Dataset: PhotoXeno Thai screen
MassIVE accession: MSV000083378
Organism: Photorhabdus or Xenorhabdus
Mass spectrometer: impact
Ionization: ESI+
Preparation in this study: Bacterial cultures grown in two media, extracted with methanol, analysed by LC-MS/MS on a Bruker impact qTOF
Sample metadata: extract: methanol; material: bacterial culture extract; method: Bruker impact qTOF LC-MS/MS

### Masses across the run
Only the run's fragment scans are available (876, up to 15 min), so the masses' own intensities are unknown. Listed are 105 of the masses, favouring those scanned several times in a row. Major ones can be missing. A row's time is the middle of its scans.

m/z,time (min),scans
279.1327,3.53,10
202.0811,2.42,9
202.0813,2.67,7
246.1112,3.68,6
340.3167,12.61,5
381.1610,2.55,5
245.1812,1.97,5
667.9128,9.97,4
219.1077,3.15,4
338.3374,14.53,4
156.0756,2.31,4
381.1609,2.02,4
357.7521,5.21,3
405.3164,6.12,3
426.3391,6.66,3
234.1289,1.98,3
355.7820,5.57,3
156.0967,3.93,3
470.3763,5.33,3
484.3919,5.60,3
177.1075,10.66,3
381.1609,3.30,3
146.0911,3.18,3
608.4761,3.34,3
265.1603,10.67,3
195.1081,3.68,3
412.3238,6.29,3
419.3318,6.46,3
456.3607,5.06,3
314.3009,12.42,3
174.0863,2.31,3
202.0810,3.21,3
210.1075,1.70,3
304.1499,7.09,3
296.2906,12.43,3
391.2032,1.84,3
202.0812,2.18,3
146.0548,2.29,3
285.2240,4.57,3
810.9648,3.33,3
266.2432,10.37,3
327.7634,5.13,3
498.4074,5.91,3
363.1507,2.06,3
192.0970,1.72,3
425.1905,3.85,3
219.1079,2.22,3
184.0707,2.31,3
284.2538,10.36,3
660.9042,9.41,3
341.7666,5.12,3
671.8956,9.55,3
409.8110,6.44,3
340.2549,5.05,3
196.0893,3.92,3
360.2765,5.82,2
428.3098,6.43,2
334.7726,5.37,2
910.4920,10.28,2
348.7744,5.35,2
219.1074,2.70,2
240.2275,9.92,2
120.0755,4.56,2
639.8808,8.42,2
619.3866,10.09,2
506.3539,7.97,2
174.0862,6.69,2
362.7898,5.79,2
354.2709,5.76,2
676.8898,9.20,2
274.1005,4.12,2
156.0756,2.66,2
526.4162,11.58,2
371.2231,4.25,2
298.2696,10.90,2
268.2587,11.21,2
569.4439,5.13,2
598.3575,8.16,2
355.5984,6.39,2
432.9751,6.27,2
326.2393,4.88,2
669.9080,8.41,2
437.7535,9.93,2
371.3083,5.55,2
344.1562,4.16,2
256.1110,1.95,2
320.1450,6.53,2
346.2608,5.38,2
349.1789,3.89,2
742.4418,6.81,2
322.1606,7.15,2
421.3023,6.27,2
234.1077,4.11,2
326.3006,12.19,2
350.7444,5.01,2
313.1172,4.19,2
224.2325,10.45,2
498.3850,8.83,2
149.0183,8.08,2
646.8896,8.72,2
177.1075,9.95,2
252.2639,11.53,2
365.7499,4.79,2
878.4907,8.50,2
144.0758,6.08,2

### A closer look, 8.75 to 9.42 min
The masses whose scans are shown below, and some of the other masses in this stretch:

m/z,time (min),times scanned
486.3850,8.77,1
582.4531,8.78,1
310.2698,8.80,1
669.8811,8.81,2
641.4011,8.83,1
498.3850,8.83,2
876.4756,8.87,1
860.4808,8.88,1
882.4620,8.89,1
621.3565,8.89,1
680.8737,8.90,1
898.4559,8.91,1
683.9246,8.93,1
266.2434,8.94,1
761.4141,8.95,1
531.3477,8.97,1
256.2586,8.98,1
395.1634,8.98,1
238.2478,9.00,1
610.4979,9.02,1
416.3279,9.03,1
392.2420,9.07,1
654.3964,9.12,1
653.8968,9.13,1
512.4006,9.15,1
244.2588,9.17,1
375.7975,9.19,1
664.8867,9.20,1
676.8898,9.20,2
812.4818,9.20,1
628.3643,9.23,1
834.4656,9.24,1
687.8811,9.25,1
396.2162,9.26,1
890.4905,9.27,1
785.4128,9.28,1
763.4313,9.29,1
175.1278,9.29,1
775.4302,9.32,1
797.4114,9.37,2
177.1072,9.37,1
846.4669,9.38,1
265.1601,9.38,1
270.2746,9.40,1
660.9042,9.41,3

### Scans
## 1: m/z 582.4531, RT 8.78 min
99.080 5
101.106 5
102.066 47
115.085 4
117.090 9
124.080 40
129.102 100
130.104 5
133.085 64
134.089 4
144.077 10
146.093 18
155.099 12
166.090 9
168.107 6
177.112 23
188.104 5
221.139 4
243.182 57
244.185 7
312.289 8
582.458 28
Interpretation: Composition C31H60N5O5+; not identified further.
Assigned peaks: 99.080: C6H11O+; 101.106: C5H13N2+; 102.066: C3H8N3O+; 115.085: C5H11N2O+; 117.090: C6H13O2+; 129.102: C6H13N2O+; 312.289: C19H38NO2+; 582.458: C31H60N5O5+ (precursor)

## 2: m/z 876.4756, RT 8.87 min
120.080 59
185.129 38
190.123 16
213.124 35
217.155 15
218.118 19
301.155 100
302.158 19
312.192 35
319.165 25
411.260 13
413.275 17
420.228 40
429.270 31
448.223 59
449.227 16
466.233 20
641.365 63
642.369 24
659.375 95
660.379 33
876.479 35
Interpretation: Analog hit: xentrivalpeptide A | CC(C)C(NC(=O)Cc1ccccc1)C(=O)NC1C(=O)NC(Cc2ccccc2)C(=O)N2CCCC2C(=O)NC(C(C)C)C(=O)NC(C(C)C)C(=O)NC(C(C)C)C(=O)OC1C | [M+H]+ | delta +15.9949 | +O. 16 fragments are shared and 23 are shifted. That gives C46H65N7O10 ([M+H]+). Probably an extra oxygen (hydroxylated or oxidized form); the site is not known.
Assigned peaks: 120.080: C8H10N+; 190.123: C12H16NO+; 218.118: C13H16NO2+; 876.479: C46H66N7O10+ (precursor)

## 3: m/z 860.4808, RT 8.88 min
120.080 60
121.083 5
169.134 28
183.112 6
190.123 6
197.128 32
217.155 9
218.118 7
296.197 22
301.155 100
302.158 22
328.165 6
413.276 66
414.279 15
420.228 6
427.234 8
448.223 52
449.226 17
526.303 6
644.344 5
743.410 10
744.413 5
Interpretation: Tentatively xentrivalpeptide A, CC(C)C(NC(=O)Cc1ccccc1)C(=O)NC1C(=O)NC(Cc2ccccc2)C(=O)N2CCCC2C(=O)NC(C(C)C)C(=O)NC(C(C)C)C(=O)NC(C(C)C)C(=O)OC1C or a related isomer (C46H65N7O9, [M+H]+).
Possible structures for C46H65N7O9 [M+H]+ (probability): xentrivalpeptide A, CC(C)C(NC(=O)Cc1ccccc1)C(=O)NC1C(=O)NC(Cc2ccccc2)C(=O)N2CCCC2C(=O)NC(C(C)C)C(=O)NC(C(C)C)C(=O)NC(C(C)C)C(=O)OC1C 0.14; other 0.86
Assigned peaks: 120.080: C8H10N+; 169.134: C9H17N2O+; 183.112: C9H15N2O2+; 190.123: C12H16NO+; 197.128: C10H17N2O2+; 218.118: C13H16NO2+

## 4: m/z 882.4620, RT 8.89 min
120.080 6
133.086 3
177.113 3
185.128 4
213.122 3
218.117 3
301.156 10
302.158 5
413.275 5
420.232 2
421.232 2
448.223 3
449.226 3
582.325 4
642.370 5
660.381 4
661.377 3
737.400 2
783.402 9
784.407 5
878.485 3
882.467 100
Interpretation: Elutes with scan 3, and together they fit one molecule, C46H65N7O9, as [M+H]+ there and [M+Na]+ here. Tentatively xentrivalpeptide A, CC(C)C(NC(=O)Cc1ccccc1)C(=O)NC1C(=O)NC(Cc2ccccc2)C(=O)N2CCCC2C(=O)NC(C(C)C)C(=O)NC(C(C)C)C(=O)NC(C(C)C)C(=O)OC1C or a related isomer (C46H65N7O9, [M+Na]+). This ion alone may not settle the call.
Assigned peaks: 120.080: C8H10N+; 218.117: C13H16NO2+; 882.467: C46H65N7NaO9+ (precursor)

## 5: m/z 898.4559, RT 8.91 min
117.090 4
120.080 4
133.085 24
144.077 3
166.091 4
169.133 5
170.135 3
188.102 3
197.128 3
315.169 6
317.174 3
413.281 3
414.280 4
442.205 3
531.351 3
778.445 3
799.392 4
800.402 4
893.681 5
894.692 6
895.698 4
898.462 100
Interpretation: Elutes with scan 2, and the two masses fit one molecule, C46H65N7O10, as [M+H]+ there and [M+Na]+ here. The ion is then C46H65N7NaO10+.
Assigned peaks: 117.090: C6H13O2+; 120.080: C8H10N+; 169.133: C9H17N2O+; 898.462: C46H65N7NaO10+ (precursor)

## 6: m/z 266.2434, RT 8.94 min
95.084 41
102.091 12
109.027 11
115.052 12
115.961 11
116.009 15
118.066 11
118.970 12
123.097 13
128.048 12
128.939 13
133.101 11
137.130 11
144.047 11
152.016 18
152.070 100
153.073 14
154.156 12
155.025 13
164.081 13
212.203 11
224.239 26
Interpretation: Tentative composition C15H33NNaO+. This ion alone may not settle the call. Some main peaks are unassigned, so the spectrum may be mixed.

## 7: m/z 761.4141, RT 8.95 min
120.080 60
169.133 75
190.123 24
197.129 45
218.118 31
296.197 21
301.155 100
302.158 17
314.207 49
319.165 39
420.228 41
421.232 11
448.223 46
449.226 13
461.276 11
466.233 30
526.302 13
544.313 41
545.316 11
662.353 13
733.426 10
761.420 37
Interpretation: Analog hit: xentrivalpeptide A | CC(C)C(NC(=O)Cc1ccccc1)C(=O)NC1C(=O)NC(Cc2ccccc2)C(=O)N2CCCC2C(=O)NC(C(C)C)C(=O)NC(C(C)C)C(=O)NC(C(C)C)C(=O)OC1C | [M+H]+ | delta -99.0684 | -C5H9NO. (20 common, 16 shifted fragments) That gives C41H56N6O8 ([M+H]+). The link is tentative.
Assigned peaks: 120.080: C8H10N+; 169.133: C9H17N2O+; 190.123: C12H16NO+; 197.129: C10H17N2O2+; 218.118: C13H16NO2+; 662.353: C36H48N5O7+ (C5H9NO lost); 733.426: C40H57N6O7+ (CO lost); 761.420: C41H57N6O8+ (precursor)

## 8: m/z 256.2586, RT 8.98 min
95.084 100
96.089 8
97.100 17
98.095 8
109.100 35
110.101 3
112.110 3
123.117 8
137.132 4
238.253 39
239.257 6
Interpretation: Tentative composition C16H34NO+. A better scan would help confirm this.
Assigned peaks: 95.084: C7H11+; 97.100: C7H13+; 98.095: C6H12N+; 109.100: C8H13+; 123.117: C9H15+; 238.253: C16H32N+ (H2O lost)

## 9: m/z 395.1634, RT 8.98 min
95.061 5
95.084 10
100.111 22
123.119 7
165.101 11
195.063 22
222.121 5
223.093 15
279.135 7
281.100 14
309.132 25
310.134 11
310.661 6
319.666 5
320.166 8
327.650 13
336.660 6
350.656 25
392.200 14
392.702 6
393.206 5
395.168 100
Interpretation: By mass alone: 100.111 C6H14N+, 95.061 C5H7N2+. No confident formula. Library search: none.

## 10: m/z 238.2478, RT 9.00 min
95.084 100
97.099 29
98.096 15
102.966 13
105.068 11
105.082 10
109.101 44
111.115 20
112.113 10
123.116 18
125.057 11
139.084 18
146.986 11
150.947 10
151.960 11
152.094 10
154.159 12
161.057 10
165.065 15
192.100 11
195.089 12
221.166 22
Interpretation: No confident formula. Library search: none.

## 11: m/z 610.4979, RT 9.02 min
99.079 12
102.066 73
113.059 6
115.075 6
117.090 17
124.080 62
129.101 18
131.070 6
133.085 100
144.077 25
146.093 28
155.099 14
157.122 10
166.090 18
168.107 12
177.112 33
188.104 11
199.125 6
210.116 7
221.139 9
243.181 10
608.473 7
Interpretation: Tentative composition C36H68NO6+. A better scan would help confirm this.
Assigned peaks: 99.079: C6H11O+; 113.059: C6H9O2+; 115.075: C6H11O2+; 117.090: C6H13O2+; 131.070: C6H11O3+; 157.122: C9H17O2+; 188.104: C12H14NO+

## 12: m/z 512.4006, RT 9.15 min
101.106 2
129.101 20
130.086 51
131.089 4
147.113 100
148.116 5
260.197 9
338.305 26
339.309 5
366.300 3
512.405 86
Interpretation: C28H54N3O5+; most likely C28H53N3O5 as [M+H]+. No structure assigned.
Assigned peaks: 129.101: C6H13N2O+; 130.086: C6H12NO2+; 147.113: C6H15N2O2+; 338.305: C21H40NO2+; 512.405: C28H54N3O5+ (precursor)

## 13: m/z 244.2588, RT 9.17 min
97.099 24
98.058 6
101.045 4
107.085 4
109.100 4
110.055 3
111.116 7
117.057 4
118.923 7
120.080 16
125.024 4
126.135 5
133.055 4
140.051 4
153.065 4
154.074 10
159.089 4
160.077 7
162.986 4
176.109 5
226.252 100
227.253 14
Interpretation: No confident formula. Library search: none.

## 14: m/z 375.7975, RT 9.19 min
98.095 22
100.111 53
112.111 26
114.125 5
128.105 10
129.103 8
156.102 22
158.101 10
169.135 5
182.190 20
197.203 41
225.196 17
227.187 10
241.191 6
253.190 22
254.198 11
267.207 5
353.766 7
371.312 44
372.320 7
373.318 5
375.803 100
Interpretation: By mass alone: 112.111 C7H14N+, 100.111 C6H14N+, 98.095 C6H12N+. No confident formula. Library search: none.

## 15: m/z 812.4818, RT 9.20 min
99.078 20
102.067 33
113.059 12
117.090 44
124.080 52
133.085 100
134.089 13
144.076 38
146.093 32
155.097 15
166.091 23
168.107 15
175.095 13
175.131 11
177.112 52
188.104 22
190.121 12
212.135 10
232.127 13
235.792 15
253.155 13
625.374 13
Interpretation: C42H66N7O9+; most likely C42H65N7O9 as [M+H]+. No structure assigned. A better scan would help confirm this.
Possible structures for C42H65N7O9 [M+H]+ (probability): Xentrivalpeptide D, CCCC(=O)NC(C(=O)NC1C(=O)NC(Cc2ccccc2)C(=O)N2CCCC2C(=O)NC(C(C)C)C(=O)NC(C(C)C)C(=O)NC(C(C)C)C(=O)OC1C)C(C)C 0.19; other 0.81
Assigned peaks: 102.067: C3H8N3O+; 113.059: C6H9O2+; 117.090: C6H13O2+; 190.121: C12H16NO+; 212.135: C5H18N5O4+

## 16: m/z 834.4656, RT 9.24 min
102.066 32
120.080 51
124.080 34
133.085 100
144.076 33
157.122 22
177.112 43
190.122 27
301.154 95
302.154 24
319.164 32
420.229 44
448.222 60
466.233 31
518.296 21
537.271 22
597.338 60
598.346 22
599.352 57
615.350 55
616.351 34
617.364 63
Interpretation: Comes out with scan 15, and the two masses fit one molecule, C42H65N7O9, as [M+H]+ there and [M+Na]+ here. The ion is then C42H65N7NaO9+.
Assigned peaks: 102.066: C3H8N3O+; 120.080: C8H10N+; 157.122: C9H17O2+; 190.122: C12H16NO+

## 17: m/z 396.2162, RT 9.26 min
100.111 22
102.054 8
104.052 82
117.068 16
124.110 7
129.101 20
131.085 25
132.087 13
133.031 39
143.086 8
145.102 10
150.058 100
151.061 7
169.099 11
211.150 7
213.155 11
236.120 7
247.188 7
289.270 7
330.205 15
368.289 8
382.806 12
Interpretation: C21H34NO4S+; most likely C21H33NO4S as [M+H]+. No structure assigned. Class: Carboxylic acids and derivatives.
Assigned peaks: 100.111: C6H14N+; 102.054: C4H8NO2+; 104.052: C4H10NS+; 117.068: C9H9+; 124.110: C8H14N+; 131.085: C10H11+; 133.031: C5H9O2S+; 143.086: C11H11+; 150.058: C5H12NO2S+; 169.099: C13H13+; 211.150: C13H23S+; 247.188: C13H27O4+

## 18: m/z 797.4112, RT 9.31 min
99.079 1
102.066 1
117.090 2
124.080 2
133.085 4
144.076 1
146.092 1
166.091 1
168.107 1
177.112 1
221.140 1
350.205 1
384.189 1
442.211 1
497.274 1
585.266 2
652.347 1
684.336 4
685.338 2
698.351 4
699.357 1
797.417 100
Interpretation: C42H58N6NaO8+; most likely C42H58N6O8 as [M+Na]+. No structure assigned. Class: Peptidomimetics. This ion alone may not settle the call.
Assigned peaks: 99.079: C6H11O+; 102.066: C3H8N3O+; 117.090: C6H13O2+; 797.417: C42H58N6NaO8+ (precursor)

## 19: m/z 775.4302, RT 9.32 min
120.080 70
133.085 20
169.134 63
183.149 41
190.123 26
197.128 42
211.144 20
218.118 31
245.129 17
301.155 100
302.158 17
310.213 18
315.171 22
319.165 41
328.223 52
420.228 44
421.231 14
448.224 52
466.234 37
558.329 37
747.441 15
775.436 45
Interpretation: Appears at about the same time as scan 18, and together they fit one molecule, C42H58N6O8, as [M+Na]+ there and [M+H]+ here. So this ion is probably C42H59N6O8+.
Assigned peaks: 120.080: C8H10N+; 169.134: C9H17N2O+; 190.123: C12H16NO+; 197.128: C10H17N2O2+; 218.118: C13H16NO2+; 775.436: C42H59N6O8+ (precursor)

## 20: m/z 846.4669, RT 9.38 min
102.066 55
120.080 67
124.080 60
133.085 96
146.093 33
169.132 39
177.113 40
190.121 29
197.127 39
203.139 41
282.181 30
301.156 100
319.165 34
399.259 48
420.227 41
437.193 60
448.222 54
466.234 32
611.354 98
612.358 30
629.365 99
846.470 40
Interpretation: Tentatively Xentrivalpeptide O, CCC1NC(=O)C(C(C)C)NC(=O)C2CCCN2C(=O)C(Cc2ccccc2)NC(=O)C(NC(=O)C(NC(=O)Cc2ccccc2)C(C)C)C(C)OC(=O)C(C(C)C)NC1=O or a related isomer (C45H63N7O9, [M+H]+). Class: Peptidomimetics.
Assigned peaks: 102.066: C3H8N3O+; 120.080: C8H10N+; 169.132: C9H17N2O+; 190.121: C12H16NO+; 197.127: C10H17N2O2+; 203.139: C9H19N2O3+; 846.470: C45H64N7O9+ (precursor)

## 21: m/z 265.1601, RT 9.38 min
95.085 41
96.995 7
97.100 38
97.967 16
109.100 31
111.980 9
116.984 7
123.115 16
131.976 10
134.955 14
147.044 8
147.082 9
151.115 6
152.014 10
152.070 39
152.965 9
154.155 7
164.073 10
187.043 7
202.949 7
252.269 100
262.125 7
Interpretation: By mass alone: 97.100 C7H13+. No confident formula. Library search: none.

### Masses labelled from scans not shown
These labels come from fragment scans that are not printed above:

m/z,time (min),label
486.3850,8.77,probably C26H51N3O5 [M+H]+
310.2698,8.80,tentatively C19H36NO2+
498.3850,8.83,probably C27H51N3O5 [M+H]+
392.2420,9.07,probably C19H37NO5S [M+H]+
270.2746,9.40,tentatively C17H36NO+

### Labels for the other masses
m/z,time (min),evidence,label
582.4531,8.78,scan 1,C31H60N5O5+
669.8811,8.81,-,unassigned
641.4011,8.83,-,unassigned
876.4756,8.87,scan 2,probably C46H65N7O10 [M+H]+
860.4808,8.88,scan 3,"tentatively xentrivalpeptide A or an isomer, C46H65N7O9 [M+H]+"
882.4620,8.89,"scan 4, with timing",probably [M+Na]+ of the molecule that gives 860.4808 (tentatively xentrivalpeptide A or an isomer)
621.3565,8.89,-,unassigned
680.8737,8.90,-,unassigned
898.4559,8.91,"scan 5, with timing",probably [M+Na]+ of the molecule that gives 876.4756 (C46H65N7O10)
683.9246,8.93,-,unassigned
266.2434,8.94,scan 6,tentatively C15H33NNaO+ (the spectrum may be mixed)
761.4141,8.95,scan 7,probably C41H56N6O8 [M+H]+
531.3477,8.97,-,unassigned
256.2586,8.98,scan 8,tentatively C16H34NO+
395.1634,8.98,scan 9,unassigned
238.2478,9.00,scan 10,unassigned
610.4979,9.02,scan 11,tentatively C36H68NO6+
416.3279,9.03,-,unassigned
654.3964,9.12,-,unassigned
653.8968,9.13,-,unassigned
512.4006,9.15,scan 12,probably C28H53N3O5 [M+H]+
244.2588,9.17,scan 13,unassigned
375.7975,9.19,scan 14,unassigned
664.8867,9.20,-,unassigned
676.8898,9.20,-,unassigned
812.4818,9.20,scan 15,probably C42H65N7O9 [M+H]+
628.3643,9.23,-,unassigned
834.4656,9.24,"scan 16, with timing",probably [M+Na]+ of the molecule that gives 812.4818 (C42H65N7O9)
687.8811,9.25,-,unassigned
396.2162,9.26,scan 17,probably C21H33NO4S [M+H]+
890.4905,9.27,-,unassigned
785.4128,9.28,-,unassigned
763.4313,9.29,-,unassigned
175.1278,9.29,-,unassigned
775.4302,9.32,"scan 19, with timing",probably [M+H]+ of the molecule that gives 797.4114 (C42H58N6O8)
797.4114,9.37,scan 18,probably C42H58N6O8 [M+Na]+
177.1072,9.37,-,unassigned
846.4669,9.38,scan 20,"tentatively Xentrivalpeptide O or an isomer, C45H63N7O9 [M+H]+"
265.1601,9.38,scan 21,unassigned
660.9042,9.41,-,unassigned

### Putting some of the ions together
- At 8.87 min, 2 masses probably come from one molecule, C46H65N7O10: 876.4756 [M+H]+ and 898.4559 [M+Na]+.
- At 8.88 min, 2 masses probably come from one molecule, tentatively xentrivalpeptide A or an isomer (C46H65N7O9): 860.4808 [M+H]+ and 882.4620 [M+Na]+.
- At 9.20 min, 2 masses probably come from one molecule, C42H65N7O9: 812.4818 [M+H]+ and 834.4656 [M+Na]+.
- At 9.37 min, 2 masses probably come from one molecule, C42H58N6O8: 797.4114 [M+Na]+ and 775.4302 [M+H]+.